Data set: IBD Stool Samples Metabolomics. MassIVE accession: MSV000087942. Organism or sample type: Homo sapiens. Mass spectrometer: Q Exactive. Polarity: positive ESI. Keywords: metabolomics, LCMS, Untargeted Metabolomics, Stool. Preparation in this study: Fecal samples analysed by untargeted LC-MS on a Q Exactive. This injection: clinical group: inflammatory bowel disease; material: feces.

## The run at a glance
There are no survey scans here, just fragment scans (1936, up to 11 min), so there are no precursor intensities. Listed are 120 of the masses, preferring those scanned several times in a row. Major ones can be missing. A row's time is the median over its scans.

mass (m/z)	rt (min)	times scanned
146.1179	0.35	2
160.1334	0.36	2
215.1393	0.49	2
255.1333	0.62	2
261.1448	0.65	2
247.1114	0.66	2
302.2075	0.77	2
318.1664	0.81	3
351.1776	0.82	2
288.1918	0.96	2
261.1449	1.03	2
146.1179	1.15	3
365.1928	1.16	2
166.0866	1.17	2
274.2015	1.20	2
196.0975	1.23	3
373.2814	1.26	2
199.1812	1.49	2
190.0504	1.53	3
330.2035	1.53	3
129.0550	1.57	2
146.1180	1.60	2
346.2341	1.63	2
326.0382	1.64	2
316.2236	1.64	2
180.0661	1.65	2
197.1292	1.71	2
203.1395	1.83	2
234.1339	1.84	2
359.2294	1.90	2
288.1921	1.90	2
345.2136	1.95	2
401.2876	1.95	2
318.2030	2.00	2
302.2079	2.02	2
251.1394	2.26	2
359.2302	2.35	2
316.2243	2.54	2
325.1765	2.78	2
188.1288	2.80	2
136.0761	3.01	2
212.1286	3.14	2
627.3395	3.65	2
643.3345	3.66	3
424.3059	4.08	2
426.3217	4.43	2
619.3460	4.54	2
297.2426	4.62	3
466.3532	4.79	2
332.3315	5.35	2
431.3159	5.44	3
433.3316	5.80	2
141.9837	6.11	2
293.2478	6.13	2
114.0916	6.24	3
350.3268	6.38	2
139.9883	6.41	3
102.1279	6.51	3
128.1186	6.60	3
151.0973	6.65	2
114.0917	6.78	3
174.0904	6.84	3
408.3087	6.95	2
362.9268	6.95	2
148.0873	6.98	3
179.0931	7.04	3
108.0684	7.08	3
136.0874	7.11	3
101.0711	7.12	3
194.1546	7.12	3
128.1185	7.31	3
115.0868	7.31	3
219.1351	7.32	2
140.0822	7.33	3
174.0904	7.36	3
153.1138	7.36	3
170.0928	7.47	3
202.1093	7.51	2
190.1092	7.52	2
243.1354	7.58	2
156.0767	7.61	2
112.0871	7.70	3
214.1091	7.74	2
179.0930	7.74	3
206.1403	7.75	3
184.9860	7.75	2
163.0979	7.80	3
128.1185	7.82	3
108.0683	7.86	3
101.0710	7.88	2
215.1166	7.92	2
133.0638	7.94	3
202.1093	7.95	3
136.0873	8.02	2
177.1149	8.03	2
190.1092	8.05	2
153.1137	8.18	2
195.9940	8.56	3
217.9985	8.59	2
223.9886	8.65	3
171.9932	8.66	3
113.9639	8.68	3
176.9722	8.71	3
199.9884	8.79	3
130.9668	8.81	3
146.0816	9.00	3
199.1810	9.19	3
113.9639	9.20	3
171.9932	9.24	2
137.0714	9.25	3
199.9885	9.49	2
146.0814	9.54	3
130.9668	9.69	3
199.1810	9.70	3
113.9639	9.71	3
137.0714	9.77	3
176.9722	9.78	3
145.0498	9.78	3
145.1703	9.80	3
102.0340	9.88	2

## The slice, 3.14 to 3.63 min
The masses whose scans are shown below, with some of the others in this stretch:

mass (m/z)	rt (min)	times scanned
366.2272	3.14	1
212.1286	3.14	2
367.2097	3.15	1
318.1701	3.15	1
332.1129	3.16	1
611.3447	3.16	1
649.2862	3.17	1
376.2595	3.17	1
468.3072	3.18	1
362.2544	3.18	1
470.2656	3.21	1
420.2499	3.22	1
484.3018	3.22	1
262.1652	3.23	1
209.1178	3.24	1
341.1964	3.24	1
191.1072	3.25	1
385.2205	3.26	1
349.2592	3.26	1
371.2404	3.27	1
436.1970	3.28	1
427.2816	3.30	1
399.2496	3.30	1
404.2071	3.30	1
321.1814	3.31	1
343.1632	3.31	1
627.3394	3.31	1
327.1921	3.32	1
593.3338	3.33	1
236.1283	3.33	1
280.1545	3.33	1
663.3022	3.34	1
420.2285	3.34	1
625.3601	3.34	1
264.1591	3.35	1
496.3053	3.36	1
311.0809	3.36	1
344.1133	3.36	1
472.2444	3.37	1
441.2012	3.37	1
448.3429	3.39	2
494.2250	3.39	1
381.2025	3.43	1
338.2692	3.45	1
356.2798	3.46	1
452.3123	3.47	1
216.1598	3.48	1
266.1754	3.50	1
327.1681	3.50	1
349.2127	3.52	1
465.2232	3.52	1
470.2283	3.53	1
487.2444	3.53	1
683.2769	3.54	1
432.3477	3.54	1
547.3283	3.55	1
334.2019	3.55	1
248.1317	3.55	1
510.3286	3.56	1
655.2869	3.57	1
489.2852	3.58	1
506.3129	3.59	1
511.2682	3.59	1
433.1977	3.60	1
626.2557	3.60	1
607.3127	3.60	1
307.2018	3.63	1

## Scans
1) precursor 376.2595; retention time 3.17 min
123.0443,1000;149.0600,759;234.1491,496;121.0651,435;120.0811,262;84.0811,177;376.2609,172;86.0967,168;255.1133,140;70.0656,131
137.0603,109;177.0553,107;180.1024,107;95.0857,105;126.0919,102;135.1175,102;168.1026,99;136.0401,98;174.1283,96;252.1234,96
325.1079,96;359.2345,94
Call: Likely formula C21H33N3O3 ([M+H]+, ion C21H34N3O3+). A better scan would help confirm this.
Peaks:
- 70.0656: C4H8N+
- 84.0811: C5H10N+
- 86.0967: C5H12N+
- 95.0857: C7H11+
- 120.0811: C8H10N+
- 121.0651: C8H9O+
- 123.0443: C7H7O2+
- 126.0919: C7H12NO+
- 135.1175: C10H15+
- 136.0401: C7H6NO2+
- 137.0603: C8H9O2+
- 149.0600: C9H9O2+
- 168.1026: C9H14NO2+
- 174.1283: C12H16N+
- 177.0553: C10H9O3+
- 180.1024: C10H14NO2+
- 234.1491: C14H20NO2+
- 359.2345: C21H31N2O3+ (NH3 lost)
- 376.2609: precursor

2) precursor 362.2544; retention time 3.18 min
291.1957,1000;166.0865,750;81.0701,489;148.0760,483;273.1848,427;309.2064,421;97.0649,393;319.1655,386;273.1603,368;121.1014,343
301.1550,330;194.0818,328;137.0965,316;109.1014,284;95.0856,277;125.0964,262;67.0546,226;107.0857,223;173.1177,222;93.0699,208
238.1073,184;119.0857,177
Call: Ion formula C18H36NO6+; adduct and structure open.
Peaks:
- 67.0546: C5H7+
- 81.0701: C6H9+
- 93.0699: C7H9+
- 95.0856: C7H11+
- 97.0649: C6H9O+
- 107.0857: C8H11+
- 109.1014: C8H13+
- 119.0857: C9H11+
- 121.1014: C9H13+
- 125.0964: C8H13O+
- 137.0965: C9H13O+
- 166.0865: C9H12NO2+
- 173.1177: C9H17O3+
- 194.0818: C10H12NO3+
- 273.1848: C18H25O2+
- 291.1957: C18H27O3+
- 309.2064: C18H29O4+ (2 H2O + NH3 lost)

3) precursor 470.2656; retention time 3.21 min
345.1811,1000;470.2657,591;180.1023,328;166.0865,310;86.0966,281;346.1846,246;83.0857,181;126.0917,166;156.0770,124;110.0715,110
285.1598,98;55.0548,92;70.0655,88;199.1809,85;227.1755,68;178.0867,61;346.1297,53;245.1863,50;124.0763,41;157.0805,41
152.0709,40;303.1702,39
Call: Ion formula C26H36N3O5+; adduct and structure open. May be an in-source fragment.
Peaks:
- 55.0548: C4H7+
- 70.0655: C4H8N+
- 83.0857: C6H11+
- 86.0966: C5H12N+
- 110.0715: C5H8N3+
- 124.0763: C7H10NO+
- 126.0917: C7H12NO+
- 152.0709: C8H10NO2+
- 156.0770: C6H10N3O2+
- 166.0865: C9H12NO2+
- 178.0867: C10H12NO2+
- 180.1023: C10H14NO2+
- 199.1809: C11H23N2O+
- 227.1755: C12H23N2O2+
- 245.1863: C12H25N2O3+
- 285.1598: C17H21N2O2+
- 345.1811: C19H25N2O4+
- 470.2657: precursor

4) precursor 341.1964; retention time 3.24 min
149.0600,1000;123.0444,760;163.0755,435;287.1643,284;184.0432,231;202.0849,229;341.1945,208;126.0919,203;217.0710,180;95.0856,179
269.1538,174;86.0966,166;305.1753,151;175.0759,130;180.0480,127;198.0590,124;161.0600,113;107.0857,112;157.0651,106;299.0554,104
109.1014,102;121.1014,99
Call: Mass differences fit 2 H2O to 305.1753, 3 H2O to 287.1643. Small ions: 126.0919 C7H12NO+, 123.0444 C7H7O2+, 121.1014 C9H13+, 109.1014 C8H13+, 107.0857 C8H11+, 95.0856 C7H11+, 86.0966 C5H12N+. Possible markers: 86.0966 (leucine or isoleucine immonium).

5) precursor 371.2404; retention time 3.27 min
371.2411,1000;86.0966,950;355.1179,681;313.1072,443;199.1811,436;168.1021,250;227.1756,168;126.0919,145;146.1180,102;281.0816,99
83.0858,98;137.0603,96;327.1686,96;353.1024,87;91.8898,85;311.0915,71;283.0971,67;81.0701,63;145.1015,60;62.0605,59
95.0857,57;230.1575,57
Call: Small ions: 146.1180 C7H16NO2+, 145.1015 C11H13+, 137.0603 C8H9O2+, 126.0919 C7H12NO+, 95.0857 C7H11+, 86.0966 C5H12N+, 83.0858 C6H11+, 81.0701 C6H9+, 62.0605 C2H8NO+. Possible markers: 86.0966 (leucine or isoleucine immonium).

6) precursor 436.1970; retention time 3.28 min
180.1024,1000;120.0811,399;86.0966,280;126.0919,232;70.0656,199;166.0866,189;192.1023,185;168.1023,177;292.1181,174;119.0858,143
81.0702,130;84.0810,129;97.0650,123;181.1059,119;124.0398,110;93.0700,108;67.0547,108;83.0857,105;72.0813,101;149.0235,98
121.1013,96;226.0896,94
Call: Likely formula C22H29NO8 ([M+H]+, ion C22H30NO8+).
Peaks:
- 67.0547: C5H7+
- 70.0656: C4H8N+
- 72.0813: C4H10N+
- 81.0702: C6H9+
- 83.0857: C6H11+
- 84.0810: C5H10N+
- 86.0966: C5H12N+
- 93.0700: C7H9+
- 97.0650: C6H9O+
- 119.0858: C9H11+
- 120.0811: C8H10N+
- 121.1013: C9H13+
- 124.0398: C6H6NO2+
- 126.0919: C7H12NO+
- 149.0235: C8H5O3+
- 166.0866: C9H12NO2+
- 168.1023: C9H14NO2+
- 180.1024: C10H14NO2+
- 192.1023: C11H14NO2+
- 292.1181: C15H18NO5+

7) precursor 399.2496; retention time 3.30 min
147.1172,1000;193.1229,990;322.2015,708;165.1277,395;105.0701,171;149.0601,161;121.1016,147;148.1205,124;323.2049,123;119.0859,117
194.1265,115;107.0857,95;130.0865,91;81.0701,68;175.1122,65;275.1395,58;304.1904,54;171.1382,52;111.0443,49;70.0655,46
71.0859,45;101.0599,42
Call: Tentative composition C20H35N2O6+. This ion alone may not settle the call.
Peaks:
- 70.0655: C4H8N+
- 71.0859: C5H11+
- 81.0701: C6H9+
- 101.0599: C5H9O2+
- 105.0701: C8H9+
- 107.0857: C8H11+
- 111.0443: C6H7O2+
- 119.0859: C9H11+
- 121.1016: C9H13+
- 130.0865: C6H12NO2+
- 147.1172: C11H15+
- 149.0601: C9H9O2+
- 165.1277: C11H17O+
- 171.1382: C10H19O2+
- 175.1122: C12H15O+
- 193.1229: C12H17O2+
- 304.1904: C18H26NO3+
- 322.2015: C18H28NO4+ (C2H7NO2 lost)

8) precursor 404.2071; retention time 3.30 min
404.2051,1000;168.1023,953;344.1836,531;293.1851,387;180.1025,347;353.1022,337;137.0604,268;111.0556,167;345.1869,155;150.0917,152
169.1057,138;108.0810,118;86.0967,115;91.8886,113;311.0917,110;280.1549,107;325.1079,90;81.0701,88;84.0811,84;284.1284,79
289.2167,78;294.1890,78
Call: Small ions: 150.0917 C9H12NO+, 137.0604 C8H9O2+, 111.0556 C5H7N2O+, 108.0810 C7H10N+, 86.0967 C5H12N+, 84.0811 C5H10N+, 81.0701 C6H9+.

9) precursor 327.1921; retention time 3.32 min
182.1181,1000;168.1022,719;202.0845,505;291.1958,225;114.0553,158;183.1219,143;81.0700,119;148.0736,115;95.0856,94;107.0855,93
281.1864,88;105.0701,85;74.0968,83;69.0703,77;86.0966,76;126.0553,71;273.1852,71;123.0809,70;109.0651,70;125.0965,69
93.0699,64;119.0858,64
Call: Tentative composition C16H27N2O5+.
Peaks:
- 69.0703: C5H9+
- 74.0968: C4H12N+
- 81.0700: C6H9+
- 86.0966: C5H12N+
- 93.0699: C7H9+
- 95.0856: C7H11+
- 105.0701: C8H9+
- 107.0855: C8H11+
- 109.0651: C7H9O+
- 114.0553: C5H8NO2+
- 119.0858: C9H11+
- 123.0809: C8H11O+
- 125.0965: C8H13O+
- 126.0553: C6H8NO2+
- 168.1022: C9H14NO2+
- 182.1181: C10H16NO2+
- 281.1864: C15H25N2O3+ (CH2O2 lost)

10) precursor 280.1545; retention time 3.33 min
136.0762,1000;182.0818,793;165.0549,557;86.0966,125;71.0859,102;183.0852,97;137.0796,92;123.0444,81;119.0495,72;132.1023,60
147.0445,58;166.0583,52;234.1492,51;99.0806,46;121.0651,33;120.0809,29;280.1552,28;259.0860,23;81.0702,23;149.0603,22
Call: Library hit: CCCCCC(=O)NC(Cc1ccc(O)cc1)C(=O)O; C15H21NO4; [M+H]+.
Peaks:
- 71.0859: C5H11+ (piece *CCCCC)
- 86.0966: C5H12N+
- 99.0806: C6H11O+
- 119.0495: C8H7O+
- 123.0444: C7H7O2+
- 136.0762: C8H10NO+ tyrosine immonium
- 147.0445: C9H7O2+
- 165.0549: C9H9O3+ (piece *C(Cc1ccc(O)cc1)C(=O)O)
- 182.0818: C9H12NO3+ (C6H10O lost)
- 234.1492: C14H20NO2+ (CH2O2 lost)
- 280.1552: precursor

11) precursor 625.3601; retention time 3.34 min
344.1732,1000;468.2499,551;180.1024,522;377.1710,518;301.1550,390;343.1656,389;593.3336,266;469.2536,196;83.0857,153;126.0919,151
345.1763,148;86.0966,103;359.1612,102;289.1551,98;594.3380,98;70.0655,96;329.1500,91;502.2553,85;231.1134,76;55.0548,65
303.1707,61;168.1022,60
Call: Tentative composition C34H49N4O7+.
Peaks:
- 55.0548: C4H7+
- 70.0655: C4H8N+
- 83.0857: C6H11+
- 86.0966: C5H12N+
- 126.0919: C7H12NO+
- 168.1022: C9H14NO2+
- 180.1024: C10H14NO2+
- 231.1134: C13H15N2O2+
- 289.1551: C16H21N2O3+
- 301.1550: C17H21N2O3+
- 303.1707: C17H23N2O3+
- 329.1500: C18H21N2O4+
- 343.1656: C19H23N2O4+
- 344.1732: C19H24N2O4+•
- 359.1612: C19H23N2O5+
- 377.1710: C19H25N2O6+
- 468.2499: C26H34N3O5+
- 502.2553: C26H36N3O7+
- 593.3336: C33H45N4O6+ (CH4O lost)

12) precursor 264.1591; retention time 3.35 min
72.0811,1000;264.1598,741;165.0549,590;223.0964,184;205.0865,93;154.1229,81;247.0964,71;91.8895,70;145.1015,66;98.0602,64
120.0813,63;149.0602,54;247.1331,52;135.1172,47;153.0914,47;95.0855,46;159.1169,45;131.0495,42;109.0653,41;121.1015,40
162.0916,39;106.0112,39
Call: Ion formula C15H22NO3+; adduct and structure open.
Peaks:
- 72.0811: C4H10N+
- 95.0855: C7H11+
- 98.0602: C5H8NO+
- 109.0653: C7H9O+
- 120.0813: C8H10N+
- 131.0495: C9H7O+
- 135.1172: C10H15+
- 145.1015: C11H13+
- 149.0602: C9H9O2+
- 153.0914: C9H13O2+
- 154.1229: C9H16NO+
- 159.1169: C12H15+
- 165.0549: C9H9O3+ (C6H13N lost)
- 205.0865: C12H13O3+ (C3H9N lost)
- 247.1331: C15H19O3+ (NH3 lost)
- 264.1598: precursor

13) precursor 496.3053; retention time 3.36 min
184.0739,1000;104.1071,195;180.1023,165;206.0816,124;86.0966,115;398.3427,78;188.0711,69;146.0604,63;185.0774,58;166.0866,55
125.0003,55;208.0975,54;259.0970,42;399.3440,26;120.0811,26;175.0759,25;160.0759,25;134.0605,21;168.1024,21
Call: Likely formula C23H46NO8P ([M+H]+, ion C23H47NO8P+).
Peaks:
- 86.0966: C5H12N+
- 104.1071: C5H14NO+
- 125.0003: C2H6O4P+
- 146.0604: C9H8NO+
- 166.0866: C9H12NO2+
- 180.1023: C10H14NO2+
- 184.0739: C5H15NO4P+
- 188.0711: C11H10NO2+
- 206.0816: C11H12NO3+
- 208.0975: C11H14NO3+
- 259.0970: C15H15O4+

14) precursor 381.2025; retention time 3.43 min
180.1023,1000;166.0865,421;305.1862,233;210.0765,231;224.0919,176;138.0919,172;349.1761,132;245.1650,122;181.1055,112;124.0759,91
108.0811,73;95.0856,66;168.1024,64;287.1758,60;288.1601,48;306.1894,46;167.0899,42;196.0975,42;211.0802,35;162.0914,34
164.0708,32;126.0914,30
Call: Mass differences fit CH4O to 349.1761. Tentative formulas, best first: C19H29N2O6+, score 0.59. Top candidate: [M+H]+ of C19H28N2O6. Assuming C19H29N2O6+: assigned ions: 349.1761 C18H25N2O5+, 305.1862 C17H25N2O3+, 288.1601 C17H22NO3+, 287.1758 C17H23N2O2+, 245.1650 C15H21N2O+, 224.0919 C11H14NO4+, 210.0765 C10H12NO4+, 196.0975 C10H14NO3+, 180.1023 C10H14NO2+, 168.1024 C9H14NO2+, 166.0865 C9H12NO2+, 138.0919 C8H12NO+, 124.0759 C7H10NO+, 108.0811 C7H10N+, 95.0856 C7H11+.

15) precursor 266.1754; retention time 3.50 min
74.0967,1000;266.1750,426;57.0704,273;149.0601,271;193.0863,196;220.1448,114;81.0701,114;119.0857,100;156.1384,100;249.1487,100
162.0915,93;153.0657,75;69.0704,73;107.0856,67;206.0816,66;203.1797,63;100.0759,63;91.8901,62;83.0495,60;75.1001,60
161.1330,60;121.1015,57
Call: Ion formula C15H24NO3+; adduct and structure open.
Peaks:
- 57.0704: C4H9+
- 69.0704: C5H9+
- 74.0967: C4H12N+
- 81.0701: C6H9+
- 83.0495: C5H7O+
- 100.0759: C5H10NO+
- 107.0856: C8H11+
- 119.0857: C9H11+
- 121.1015: C9H13+
- 149.0601: C9H9O2+
- 156.1384: C9H18NO+
- 161.1330: C12H17+
- 162.0915: C10H12NO+
- 193.0863: C11H13O3+ (C4H11N lost)
- 249.1487: C15H21O3+ (NH3 lost)
- 266.1750: precursor

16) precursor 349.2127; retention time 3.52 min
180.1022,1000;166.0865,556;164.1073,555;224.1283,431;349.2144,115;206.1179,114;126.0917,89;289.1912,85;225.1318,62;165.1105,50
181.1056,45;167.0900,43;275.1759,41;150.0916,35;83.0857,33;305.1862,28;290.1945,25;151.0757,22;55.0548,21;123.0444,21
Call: Ion C19H29N2O4+; neutral C19H28N2O4, RDBE 7; structure open.
Peaks:
- 126.0917: C7H12NO+
- 164.1073: C10H14NO+
- 166.0865: C9H12NO2+
- 180.1022: C10H14NO2+
- 206.1179: C12H16NO2+
- 224.1283: C12H18NO3+
- 275.1759: C16H23N2O2+ (C3H6O2 lost)
- 289.1912: C17H25N2O2+ (C2H4O2 lost)
- 349.2144: precursor

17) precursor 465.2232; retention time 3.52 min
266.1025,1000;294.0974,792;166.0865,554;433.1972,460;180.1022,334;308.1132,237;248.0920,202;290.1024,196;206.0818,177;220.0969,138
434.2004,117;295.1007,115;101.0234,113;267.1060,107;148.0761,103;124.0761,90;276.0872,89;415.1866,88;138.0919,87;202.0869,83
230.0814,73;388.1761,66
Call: Mass differences fit CH4O to 433.1972. Small ions: 138.0919 C8H12NO+, 124.0761 C7H10NO+, 101.0234 C4H5O3+. Tentative formulas, best first: C23H33N2O8+, score 0.50.

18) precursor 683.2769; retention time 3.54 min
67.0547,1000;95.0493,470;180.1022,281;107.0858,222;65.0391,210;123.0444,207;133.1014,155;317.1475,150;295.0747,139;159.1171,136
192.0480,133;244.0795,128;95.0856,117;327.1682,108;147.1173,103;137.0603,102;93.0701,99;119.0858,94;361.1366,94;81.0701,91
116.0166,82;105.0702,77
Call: Small ions: 159.1171 C12H15+, 147.1173 C11H15+, 137.0603 C8H9O2+, 133.1014 C10H13+, 123.0444 C7H7O2+, 119.0858 C9H11+, 107.0858 C8H11+, 105.0702 C8H9+, 95.0856 C7H11+, 95.0493 C6H7O+, 93.0701 C7H9+, 81.0701 C6H9+, 67.0547 C5H7+, 65.0391 C5H5+.

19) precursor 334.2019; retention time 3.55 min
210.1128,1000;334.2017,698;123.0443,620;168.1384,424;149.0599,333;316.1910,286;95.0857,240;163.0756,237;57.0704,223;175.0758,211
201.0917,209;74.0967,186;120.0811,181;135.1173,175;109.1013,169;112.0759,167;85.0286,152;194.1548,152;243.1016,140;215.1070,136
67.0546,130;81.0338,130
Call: Ion formula C19H28NO4+; adduct and structure open.
Peaks:
- 57.0704: C4H9+
- 67.0546: C5H7+
- 74.0967: C4H12N+
- 81.0338: C5H5O+
- 85.0286: C4H5O2+
- 95.0857: C7H11+
- 109.1013: C8H13+
- 112.0759: C6H10NO+
- 120.0811: C8H10N+
- 123.0443: C7H7O2+
- 135.1173: C10H15+
- 149.0599: C9H9O2+
- 163.0756: C10H11O2+
- 168.1384: C10H18NO+
- 175.0758: C11H11O2+
- 194.1548: C12H20NO+
- 201.0917: C13H13O2+
- 210.1128: C11H16NO3+
- 215.1070: C14H15O2+
- 316.1910: C19H26NO3+ (H2O lost)
- 334.2017: precursor

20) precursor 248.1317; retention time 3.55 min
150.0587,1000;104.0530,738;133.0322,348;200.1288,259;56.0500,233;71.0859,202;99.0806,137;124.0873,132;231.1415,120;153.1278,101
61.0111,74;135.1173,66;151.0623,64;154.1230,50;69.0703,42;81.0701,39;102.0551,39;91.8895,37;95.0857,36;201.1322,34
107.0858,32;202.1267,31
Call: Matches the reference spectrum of Met-C6:0. Formula C11H21NO3S, ion [M+H]+, structure CCCCCC(=O)NC(CCSC)C(=O)O.
Peaks:
- 56.0500: C3H6N+
- 61.0111: C2H5S+
- 71.0859: C5H11+ (piece *CCCCC)
- 81.0701: C6H9+
- 99.0806: C6H11O+ (piece *C(=O)CCCCC)
- 102.0551: C4H8NO2+
- 104.0530: C4H10NS+
- 133.0322: C5H9O2S+ (piece *C(CCSC)C(=O)O)
- 150.0587: C5H12NO2S+ (piece *NC(CCSC)C(=O)O)
- 154.1230: C9H16NO+ (C2H6O2S lost)
- 200.1288: C10H18NO3+ (CH4S lost)
- 202.1267: C10H20NOS+ (CH2O2 lost)

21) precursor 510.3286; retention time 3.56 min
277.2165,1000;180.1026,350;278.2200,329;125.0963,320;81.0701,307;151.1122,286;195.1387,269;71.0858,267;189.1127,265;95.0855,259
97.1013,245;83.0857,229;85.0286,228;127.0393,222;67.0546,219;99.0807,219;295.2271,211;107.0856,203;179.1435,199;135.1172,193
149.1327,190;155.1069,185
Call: Ion formula C24H48NO10+; adduct and structure open.
Peaks:
- 67.0546: C5H7+
- 71.0858: C5H11+
- 81.0701: C6H9+
- 83.0857: C6H11+
- 85.0286: C4H5O2+
- 95.0855: C7H11+
- 97.1013: C7H13+
- 99.0807: C6H11O+
- 107.0856: C8H11+
- 125.0963: C8H13O+
- 127.0393: C6H7O3+
- 135.1172: C10H15+
- 149.1327: C11H17+
- 151.1122: C10H15O+
- 155.1069: C9H15O2+
- 179.1435: C12H19O+
- 180.1026: C10H14NO2+
- 189.1127: C9H17O4+
- 195.1387: C12H19O2+
- 277.2165: C18H29O2+

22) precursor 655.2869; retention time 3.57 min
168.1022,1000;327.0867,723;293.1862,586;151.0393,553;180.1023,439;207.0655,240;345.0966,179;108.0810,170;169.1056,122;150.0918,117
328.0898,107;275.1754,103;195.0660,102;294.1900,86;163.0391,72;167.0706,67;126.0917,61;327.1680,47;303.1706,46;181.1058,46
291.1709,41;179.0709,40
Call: Small ions: 150.0918 C9H12NO+, 126.0917 C7H12NO+, 108.0810 C7H10N+. Tentative formulas, best first: C34H43N2O11+, score 0.13.

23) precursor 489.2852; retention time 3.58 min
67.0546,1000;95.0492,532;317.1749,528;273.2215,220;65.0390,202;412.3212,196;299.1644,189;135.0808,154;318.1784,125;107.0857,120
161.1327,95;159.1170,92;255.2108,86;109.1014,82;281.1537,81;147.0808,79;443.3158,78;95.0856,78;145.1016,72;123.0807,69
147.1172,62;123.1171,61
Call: Ion formula C28H41O7+; adduct and structure open.
Peaks:
- 65.0390: C5H5+
- 67.0546: C5H7+
- 95.0492: C6H7O+
- 95.0856: C7H11+
- 107.0857: C8H11+
- 109.1014: C8H13+
- 123.0807: C8H11O+
- 123.1171: C9H15+
- 135.0808: C9H11O+
- 145.1016: C11H13+
- 147.0808: C10H11O+
- 147.1172: C11H15+
- 159.1170: C12H15+
- 161.1327: C12H17+
- 255.2108: C19H27+
- 273.2215: C19H29O+
- 281.1537: C19H21O2+
- 299.1644: C19H23O3+
- 317.1749: C19H25O4+

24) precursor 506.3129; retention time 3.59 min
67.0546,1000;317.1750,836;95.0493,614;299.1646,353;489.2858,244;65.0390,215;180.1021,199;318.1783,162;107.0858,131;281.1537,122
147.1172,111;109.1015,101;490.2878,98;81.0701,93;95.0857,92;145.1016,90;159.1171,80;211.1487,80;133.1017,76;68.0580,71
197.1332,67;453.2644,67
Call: Tentative composition C28H44NO7+.
Peaks:
- 65.0390: C5H5+
- 67.0546: C5H7+
- 81.0701: C6H9+
- 95.0493: C6H7O+
- 95.0857: C7H11+
- 107.0858: C8H11+
- 109.1015: C8H13+
- 133.1017: C10H13+
- 145.1016: C11H13+
- 147.1172: C11H15+
- 159.1171: C12H15+
- 180.1021: C10H14NO2+
- 197.1332: C15H17+
- 211.1487: C16H19+
- 299.1646: C19H23O3+
- 317.1750: C19H25O4+
- 453.2644: C28H37O5+ (2 H2O + NH3 lost)
- 489.2858: C28H41O7+ (NH3 lost)

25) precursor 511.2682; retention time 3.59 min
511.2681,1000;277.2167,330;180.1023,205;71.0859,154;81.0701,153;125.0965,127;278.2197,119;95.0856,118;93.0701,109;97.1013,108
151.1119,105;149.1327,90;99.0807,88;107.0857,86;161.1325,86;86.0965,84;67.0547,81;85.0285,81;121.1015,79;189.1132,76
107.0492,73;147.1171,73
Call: Small ions: 161.1325 C12H17+, 151.1119 C10H15O+, 149.1327 C11H17+, 147.1171 C11H15+, 125.0965 C8H13O+, 121.1015 C9H13+, 107.0857 C8H11+, 107.0492 C7H7O+, 99.0807 C6H11O+, 97.1013 C7H13+, 95.0856 C7H11+, 93.0701 C7H9+, 86.0965 C5H12N+, 85.0285 C4H5O2+, 81.0701 C6H9+, 71.0859 C5H11+, 67.0547 C5H7+. Possible markers: 86.0965 (leucine or isoleucine immonium).

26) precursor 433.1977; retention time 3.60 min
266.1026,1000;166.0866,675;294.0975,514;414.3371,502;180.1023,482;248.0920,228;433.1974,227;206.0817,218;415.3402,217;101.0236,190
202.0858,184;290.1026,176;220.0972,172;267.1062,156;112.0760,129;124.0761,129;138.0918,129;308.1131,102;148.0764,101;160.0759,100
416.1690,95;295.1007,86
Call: Ion formula C22H29N2O7+; adduct and structure open.
Peaks:
- 101.0236: C4H5O3+
- 112.0760: C6H10NO+
- 124.0761: C7H10NO+
- 138.0918: C8H12NO+
- 148.0764: C9H10NO+
- 160.0759: C10H10NO+
- 166.0866: C9H12NO2+
- 180.1023: C10H14NO2+
- 202.0858: C12H12NO2+
- 206.0817: C11H12NO3+
- 220.0972: C12H14NO3+
- 248.0920: C13H14NO4+
- 266.1026: C13H16NO5+
- 290.1026: C15H16NO5+
- 294.0975: C14H16NO6+
- 308.1131: C15H18NO6+
- 433.1974: precursor

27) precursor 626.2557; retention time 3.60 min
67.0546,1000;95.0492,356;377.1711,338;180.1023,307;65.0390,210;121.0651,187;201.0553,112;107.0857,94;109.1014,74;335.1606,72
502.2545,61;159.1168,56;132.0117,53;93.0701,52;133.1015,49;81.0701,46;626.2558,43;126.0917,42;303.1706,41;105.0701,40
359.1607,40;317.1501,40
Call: Small ions: 159.1168 C12H15+, 121.0651 C8H9O+, 109.1014 C8H13+, 107.0857 C8H11+, 95.0492 C6H7O+, 93.0701 C7H9+, 67.0546 C5H7+, 65.0390 C5H5+.

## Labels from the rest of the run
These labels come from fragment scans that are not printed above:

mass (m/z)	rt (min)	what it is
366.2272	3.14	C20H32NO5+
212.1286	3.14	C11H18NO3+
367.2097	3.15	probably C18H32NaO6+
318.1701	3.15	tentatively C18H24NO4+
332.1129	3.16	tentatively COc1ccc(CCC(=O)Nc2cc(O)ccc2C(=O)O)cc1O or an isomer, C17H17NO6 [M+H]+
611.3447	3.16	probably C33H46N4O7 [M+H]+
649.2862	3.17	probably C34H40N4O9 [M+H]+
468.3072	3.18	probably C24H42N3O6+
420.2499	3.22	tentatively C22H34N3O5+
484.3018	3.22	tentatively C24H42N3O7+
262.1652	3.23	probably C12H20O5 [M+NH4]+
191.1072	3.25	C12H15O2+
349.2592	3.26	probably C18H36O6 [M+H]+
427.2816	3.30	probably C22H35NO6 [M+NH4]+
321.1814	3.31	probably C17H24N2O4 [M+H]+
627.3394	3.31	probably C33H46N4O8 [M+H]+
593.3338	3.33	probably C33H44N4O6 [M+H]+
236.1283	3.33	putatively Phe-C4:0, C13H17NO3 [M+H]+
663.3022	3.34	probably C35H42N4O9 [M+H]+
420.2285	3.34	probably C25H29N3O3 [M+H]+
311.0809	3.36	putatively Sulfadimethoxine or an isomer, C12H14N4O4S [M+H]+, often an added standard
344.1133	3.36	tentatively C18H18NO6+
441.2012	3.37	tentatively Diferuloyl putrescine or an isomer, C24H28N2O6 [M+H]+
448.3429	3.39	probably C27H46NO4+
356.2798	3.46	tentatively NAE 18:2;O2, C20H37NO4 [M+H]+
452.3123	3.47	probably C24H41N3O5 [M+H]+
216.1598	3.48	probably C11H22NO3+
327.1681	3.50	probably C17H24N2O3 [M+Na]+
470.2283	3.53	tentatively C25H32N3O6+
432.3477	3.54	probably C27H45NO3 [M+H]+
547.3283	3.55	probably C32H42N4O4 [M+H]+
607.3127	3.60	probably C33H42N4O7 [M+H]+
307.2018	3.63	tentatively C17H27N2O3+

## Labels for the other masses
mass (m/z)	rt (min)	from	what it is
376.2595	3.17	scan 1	probably C21H33N3O3 [M+H]+
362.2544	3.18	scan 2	C18H36NO6+
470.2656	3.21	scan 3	probably C26H36N3O5+
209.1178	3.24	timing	probably [M+H-2H2O]+ of the molecule that gives 262.1652 (C12H20O5)
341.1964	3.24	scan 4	unlabelled
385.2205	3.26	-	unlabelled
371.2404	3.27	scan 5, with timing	probably [M+Na]+ of the molecule that gives 349.2592 (C18H36O6)
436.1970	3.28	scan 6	probably C22H29NO8 [M+H]+
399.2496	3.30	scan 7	tentatively C20H35N2O6+
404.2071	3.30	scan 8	unlabelled
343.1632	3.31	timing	probably [M+Na]+ of the molecule that gives 321.1814 (C17H24N2O4)
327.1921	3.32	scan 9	tentatively C16H27N2O5+
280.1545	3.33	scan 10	putatively CCCCCC(=O)NC(Cc1ccc(O)cc1)C(=O)O, C15H21NO4 [M+H]+
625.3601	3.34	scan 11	tentatively C34H49N4O7+
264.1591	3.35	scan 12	C15H22NO3+
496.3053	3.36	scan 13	probably C23H46NO8P [M+H]+
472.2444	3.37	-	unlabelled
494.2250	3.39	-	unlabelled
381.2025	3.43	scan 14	unlabelled
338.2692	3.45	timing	probably [M+H-H2O]+ of the molecule that gives 356.2798 (tentatively NAE 18:2;O2)
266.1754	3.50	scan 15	C15H24NO3+
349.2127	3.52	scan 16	C19H29N2O4+
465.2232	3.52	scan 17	unlabelled
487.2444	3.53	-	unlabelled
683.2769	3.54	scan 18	unlabelled
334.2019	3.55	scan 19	C19H28NO4+
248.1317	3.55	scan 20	putatively Met-C6:0, C11H21NO3S [M+H]+
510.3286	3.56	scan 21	C24H48NO10+
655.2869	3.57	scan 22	unlabelled
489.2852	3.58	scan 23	C28H41O7+
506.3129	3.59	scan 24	tentatively C28H44NO7+
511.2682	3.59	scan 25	unlabelled
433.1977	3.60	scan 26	C22H29N2O7+
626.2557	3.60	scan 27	unlabelled

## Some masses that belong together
- At 3.23 min, 2 masses probably come from one molecule, C12H20O5: 262.1652 [M+NH4]+ and 209.1178 [M+H-2H2O]+.
- At 3.26 min, 2 masses probably come from one molecule, C18H36O6: 349.2592 [M+H]+ and 371.2404 [M+Na]+.
- At 3.31 min, 2 masses probably come from one molecule, C17H24N2O4: 321.1814 [M+H]+ and 343.1632 [M+Na]+.
- At 3.46 min, 2 masses probably come from one molecule, tentatively NAE 18:2;O2 (C20H37NO4): 356.2798 [M+H]+ and 338.2692 [M+H-H2O]+.